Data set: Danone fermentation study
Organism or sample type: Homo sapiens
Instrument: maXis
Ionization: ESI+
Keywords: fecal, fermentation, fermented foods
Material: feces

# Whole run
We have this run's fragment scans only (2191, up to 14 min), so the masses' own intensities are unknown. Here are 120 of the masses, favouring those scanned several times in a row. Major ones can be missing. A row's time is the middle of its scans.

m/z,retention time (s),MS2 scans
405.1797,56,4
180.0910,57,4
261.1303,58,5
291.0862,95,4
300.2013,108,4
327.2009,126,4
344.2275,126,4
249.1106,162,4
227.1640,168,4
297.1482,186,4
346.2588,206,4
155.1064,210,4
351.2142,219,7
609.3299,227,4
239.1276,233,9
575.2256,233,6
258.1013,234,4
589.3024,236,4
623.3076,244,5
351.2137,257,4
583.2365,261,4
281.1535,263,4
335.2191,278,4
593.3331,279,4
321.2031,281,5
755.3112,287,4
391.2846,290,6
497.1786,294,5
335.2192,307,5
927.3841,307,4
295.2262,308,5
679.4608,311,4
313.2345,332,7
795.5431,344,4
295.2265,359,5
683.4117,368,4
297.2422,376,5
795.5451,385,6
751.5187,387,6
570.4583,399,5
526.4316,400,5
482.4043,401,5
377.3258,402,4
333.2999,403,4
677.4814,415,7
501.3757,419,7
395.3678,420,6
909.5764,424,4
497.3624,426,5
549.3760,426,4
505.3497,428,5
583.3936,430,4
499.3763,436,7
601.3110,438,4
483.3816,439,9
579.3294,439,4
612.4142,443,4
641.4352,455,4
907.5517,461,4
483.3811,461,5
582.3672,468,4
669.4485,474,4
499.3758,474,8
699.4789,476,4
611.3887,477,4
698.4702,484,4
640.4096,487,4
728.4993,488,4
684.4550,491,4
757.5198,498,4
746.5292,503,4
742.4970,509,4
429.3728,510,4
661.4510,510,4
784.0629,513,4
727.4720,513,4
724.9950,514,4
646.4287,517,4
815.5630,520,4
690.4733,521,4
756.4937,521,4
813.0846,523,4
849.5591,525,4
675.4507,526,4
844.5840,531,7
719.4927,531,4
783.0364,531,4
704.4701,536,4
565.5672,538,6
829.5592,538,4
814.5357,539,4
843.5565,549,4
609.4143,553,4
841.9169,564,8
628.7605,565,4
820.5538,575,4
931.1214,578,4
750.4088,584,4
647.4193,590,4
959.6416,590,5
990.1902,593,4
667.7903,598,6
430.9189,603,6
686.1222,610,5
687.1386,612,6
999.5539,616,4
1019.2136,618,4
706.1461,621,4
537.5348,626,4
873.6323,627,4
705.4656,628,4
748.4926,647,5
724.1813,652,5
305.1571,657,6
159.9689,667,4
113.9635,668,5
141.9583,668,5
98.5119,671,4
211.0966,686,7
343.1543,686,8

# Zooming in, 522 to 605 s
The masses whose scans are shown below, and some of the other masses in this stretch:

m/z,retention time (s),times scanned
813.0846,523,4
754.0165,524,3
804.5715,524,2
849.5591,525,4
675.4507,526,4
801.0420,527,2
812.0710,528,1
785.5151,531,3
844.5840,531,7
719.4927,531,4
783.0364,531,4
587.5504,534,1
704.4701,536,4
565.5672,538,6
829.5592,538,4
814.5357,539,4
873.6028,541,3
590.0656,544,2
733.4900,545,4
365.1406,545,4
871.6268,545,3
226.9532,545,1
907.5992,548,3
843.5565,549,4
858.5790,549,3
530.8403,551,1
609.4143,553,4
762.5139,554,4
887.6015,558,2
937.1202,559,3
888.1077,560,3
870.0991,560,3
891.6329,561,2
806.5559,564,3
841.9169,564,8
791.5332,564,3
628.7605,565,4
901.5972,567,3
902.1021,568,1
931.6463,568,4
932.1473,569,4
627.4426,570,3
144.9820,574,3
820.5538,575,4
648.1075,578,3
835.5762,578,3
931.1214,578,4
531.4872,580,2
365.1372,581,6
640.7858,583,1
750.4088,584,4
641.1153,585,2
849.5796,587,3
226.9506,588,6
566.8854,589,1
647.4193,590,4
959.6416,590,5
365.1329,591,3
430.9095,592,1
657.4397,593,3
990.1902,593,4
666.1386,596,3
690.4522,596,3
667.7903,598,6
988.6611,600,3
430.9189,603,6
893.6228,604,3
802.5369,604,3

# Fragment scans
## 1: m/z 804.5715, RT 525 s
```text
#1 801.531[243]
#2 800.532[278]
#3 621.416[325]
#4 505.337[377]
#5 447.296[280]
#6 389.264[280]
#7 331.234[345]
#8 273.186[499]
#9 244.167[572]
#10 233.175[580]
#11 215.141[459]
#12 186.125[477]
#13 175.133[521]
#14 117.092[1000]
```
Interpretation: Small ions: 117.092 C6H13O2+.

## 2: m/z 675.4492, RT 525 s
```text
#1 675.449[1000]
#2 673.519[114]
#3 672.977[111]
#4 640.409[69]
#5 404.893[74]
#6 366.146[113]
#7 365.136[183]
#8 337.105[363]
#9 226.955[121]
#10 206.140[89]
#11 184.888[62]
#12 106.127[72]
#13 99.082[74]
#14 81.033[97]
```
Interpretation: Neutral losses: H2O + NH3 to 640.409. Small ions: 81.033 C5H5O+.

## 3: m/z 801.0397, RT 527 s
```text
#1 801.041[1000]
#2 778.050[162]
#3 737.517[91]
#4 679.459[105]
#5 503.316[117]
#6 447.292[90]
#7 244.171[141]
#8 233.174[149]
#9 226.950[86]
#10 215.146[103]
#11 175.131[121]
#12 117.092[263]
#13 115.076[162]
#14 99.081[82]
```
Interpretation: Small ions: 117.092 C6H13O2+, 115.076 C6H11O2+, 99.081 C6H11O+.

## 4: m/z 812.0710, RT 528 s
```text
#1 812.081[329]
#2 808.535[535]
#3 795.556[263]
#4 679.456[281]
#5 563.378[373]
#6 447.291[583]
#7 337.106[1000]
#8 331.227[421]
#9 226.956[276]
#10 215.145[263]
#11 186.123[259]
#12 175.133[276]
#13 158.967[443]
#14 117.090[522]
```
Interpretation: No annotation.

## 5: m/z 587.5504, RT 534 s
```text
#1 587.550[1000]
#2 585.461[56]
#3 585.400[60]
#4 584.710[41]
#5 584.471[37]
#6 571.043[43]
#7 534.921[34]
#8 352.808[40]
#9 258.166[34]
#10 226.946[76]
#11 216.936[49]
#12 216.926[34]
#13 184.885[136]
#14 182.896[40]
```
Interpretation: Ion formula probably C36H72N2NaO2+. This ion alone may not settle the call.

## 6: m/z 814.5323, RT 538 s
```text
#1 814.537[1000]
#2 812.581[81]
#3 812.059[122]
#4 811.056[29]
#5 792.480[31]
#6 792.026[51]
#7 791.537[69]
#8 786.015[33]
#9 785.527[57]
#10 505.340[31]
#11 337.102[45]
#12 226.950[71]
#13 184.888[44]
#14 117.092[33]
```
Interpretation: Small ions: 117.092 C6H13O2+.

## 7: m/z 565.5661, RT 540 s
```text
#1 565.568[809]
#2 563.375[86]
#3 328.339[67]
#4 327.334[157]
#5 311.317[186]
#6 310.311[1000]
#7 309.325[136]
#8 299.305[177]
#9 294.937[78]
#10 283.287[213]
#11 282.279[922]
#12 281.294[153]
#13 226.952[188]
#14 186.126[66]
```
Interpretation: Ion formula probably C36H73N2O2+.
Ranked candidates for C36H72N2O2 [M+H]+:
N-[2-(hexadecanoylamino)ethyl]octadecanamide, CCCCCCCCCCCCCCCCCC(=O)NCCNC(=O)CCCCCCCCCCCCCCC, p=0.21
N-[4-(hexadecanoylamino)butyl]hexadecanamide, CCCCCCCCCCCCCCCC(=O)NCCCCNC(=O)CCCCCCCCCCCCCCC, p=0.13
something else, p=0.66
Fragment ions:
565.568 precursor
310.311 C20H40NO+
309.325 C20H41N2+
299.305 C18H39N2O+
282.279 C18H36NO+
281.294 C18H37N2+

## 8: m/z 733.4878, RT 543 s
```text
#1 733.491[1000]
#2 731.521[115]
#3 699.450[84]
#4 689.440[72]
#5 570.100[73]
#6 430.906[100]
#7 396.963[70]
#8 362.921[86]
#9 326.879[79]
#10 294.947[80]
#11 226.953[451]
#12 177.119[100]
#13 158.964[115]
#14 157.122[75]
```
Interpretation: Small ions: 157.122 C9H17O2+.

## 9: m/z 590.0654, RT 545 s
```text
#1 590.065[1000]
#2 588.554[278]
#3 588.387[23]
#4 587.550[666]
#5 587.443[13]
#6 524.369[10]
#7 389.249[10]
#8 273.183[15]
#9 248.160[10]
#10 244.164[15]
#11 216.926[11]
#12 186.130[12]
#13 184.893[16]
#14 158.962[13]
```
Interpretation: Likely inorganic or metal-containing ion. A better scan would help confirm this.

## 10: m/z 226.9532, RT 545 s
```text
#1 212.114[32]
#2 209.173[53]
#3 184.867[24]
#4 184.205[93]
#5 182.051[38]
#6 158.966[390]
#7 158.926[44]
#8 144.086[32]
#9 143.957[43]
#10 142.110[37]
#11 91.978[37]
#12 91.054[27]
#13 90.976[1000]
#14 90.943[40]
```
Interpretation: Likely salt cluster ion.

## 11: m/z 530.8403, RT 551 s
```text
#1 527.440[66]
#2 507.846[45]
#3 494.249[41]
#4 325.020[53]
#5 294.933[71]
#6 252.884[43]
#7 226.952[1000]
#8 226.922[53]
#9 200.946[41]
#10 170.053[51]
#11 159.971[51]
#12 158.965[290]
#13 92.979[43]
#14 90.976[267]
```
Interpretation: Likely inorganic or metal-containing ion.

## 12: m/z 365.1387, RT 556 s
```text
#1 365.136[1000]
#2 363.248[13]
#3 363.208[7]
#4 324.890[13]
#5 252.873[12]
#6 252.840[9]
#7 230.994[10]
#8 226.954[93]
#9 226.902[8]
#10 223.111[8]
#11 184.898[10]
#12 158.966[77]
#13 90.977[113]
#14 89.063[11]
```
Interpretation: Ion formula probably C22H21O5+. May be an in-source fragment.

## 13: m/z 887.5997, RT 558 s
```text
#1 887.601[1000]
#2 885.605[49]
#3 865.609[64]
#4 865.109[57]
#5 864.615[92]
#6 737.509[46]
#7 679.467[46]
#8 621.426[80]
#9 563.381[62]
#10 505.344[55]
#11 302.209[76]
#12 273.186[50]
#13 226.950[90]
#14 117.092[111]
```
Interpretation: Small ions: 117.092 C6H13O2+.

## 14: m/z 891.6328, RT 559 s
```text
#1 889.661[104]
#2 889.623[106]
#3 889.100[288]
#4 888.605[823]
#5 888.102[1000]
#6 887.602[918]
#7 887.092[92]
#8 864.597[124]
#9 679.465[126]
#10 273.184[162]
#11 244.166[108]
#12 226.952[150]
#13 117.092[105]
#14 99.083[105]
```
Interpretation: Small ions: 117.092 C6H13O2+.

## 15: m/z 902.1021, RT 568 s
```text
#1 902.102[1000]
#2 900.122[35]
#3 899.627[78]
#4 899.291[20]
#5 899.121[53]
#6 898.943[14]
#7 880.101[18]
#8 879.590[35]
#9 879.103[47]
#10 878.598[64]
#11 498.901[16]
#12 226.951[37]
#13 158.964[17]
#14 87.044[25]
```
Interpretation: Small ions: 87.044 C4H7O2+.

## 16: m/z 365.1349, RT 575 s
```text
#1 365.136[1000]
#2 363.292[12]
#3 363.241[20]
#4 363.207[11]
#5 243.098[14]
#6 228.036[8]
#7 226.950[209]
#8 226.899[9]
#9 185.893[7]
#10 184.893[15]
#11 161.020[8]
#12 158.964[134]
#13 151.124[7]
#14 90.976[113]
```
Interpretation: Ion formula probably C20H22NaO5+. A better scan would help confirm this.

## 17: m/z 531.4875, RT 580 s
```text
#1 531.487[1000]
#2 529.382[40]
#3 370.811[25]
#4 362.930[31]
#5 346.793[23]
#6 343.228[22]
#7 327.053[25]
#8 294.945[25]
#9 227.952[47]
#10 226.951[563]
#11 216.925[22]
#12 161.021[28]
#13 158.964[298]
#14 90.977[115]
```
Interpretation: Ion formula probably C32H64N2NaO2+. This ion alone may not settle the call.

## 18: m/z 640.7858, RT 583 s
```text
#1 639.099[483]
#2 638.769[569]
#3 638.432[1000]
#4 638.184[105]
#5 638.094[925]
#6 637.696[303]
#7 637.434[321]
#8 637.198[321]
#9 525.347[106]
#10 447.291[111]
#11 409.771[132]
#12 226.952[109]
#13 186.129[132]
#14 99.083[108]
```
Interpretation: Unknown.

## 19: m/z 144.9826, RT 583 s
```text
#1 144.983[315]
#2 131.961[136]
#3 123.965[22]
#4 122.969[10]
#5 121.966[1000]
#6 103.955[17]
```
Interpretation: Likely inorganic or metal-containing ion.

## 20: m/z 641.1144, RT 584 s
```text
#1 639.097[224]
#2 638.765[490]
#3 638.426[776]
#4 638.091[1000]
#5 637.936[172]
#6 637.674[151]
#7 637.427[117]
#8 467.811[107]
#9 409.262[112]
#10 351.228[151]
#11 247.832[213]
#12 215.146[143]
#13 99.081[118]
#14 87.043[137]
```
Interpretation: Ion formula probably C30H25O16+. A better scan would help confirm this. Much of the strong signal is not assigned to this ion.

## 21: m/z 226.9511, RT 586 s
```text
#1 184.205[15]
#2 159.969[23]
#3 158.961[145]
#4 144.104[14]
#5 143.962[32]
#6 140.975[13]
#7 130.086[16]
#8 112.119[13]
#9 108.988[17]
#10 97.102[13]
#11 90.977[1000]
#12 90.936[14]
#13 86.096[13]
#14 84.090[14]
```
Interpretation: Likely salt cluster ion.

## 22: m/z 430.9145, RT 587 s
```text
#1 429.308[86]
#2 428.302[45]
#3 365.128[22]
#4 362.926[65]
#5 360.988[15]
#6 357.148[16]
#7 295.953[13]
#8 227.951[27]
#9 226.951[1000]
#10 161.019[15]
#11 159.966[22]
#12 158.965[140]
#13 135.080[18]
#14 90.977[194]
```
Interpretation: Likely salt cluster ion.

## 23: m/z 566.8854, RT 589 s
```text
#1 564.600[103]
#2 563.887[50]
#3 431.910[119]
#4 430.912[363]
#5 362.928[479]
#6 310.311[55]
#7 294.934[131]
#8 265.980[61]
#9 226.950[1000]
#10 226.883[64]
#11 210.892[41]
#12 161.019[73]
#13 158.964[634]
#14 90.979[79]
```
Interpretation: Likely salt cluster ion.

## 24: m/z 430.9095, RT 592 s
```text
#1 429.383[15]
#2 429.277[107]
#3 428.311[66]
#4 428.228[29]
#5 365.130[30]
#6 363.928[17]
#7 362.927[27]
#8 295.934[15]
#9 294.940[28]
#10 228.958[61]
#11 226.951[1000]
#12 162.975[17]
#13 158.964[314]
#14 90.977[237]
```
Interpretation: Likely inorganic or metal-containing ion.

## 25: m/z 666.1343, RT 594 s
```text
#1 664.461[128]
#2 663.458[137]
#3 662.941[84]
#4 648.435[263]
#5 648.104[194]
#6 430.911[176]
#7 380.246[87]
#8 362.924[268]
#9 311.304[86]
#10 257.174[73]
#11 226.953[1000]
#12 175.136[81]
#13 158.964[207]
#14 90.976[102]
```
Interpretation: Ion formula probably C21H30N7O14P2+. A better scan would help confirm this.

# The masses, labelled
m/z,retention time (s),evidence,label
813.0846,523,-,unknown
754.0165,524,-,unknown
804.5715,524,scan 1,unknown
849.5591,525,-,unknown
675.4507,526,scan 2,unknown
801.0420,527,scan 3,unknown
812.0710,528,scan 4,unknown
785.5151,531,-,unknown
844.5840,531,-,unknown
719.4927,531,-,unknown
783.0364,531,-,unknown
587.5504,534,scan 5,tentatively C36H72N2NaO2+
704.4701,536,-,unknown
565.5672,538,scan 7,tentatively C36H73N2O2+
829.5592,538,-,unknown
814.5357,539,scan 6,unknown
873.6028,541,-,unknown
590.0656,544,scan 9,probably an inorganic or metal-containing ion
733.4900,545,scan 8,unknown
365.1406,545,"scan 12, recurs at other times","tentatively C22H21O5+ (perhaps background, or a peak's tail)"
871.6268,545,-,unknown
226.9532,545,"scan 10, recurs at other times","probably a salt cluster ion (perhaps background, or a peak's tail)"
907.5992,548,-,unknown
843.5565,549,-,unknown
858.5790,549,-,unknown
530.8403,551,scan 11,probably an inorganic or metal-containing ion
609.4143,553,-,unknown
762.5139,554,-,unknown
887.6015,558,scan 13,unknown
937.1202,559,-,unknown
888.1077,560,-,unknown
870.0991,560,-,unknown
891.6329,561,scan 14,unknown
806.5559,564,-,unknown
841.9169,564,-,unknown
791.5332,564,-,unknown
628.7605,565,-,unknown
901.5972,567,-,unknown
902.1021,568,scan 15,unknown
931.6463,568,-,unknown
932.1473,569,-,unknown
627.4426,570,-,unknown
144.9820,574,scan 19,probably an inorganic or metal-containing ion
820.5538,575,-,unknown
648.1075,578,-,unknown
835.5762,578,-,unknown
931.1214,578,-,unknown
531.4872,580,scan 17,tentatively C32H64N2NaO2+
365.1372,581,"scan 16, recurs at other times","tentatively C20H22NaO5+ (perhaps background, or a peak's tail)"
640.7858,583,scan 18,unknown
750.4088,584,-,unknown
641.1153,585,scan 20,tentatively C30H25O16+ (the spectrum may be mixed)
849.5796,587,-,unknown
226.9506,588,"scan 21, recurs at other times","probably a salt cluster ion (perhaps background, or a peak's tail)"
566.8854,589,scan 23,probably a salt cluster ion
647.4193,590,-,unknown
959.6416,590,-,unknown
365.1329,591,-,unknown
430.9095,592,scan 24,probably an inorganic or metal-containing ion
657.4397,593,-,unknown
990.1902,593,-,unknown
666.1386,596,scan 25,tentatively C21H30N7O14P2+
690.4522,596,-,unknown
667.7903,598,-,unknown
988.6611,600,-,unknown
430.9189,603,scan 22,probably a salt cluster ion
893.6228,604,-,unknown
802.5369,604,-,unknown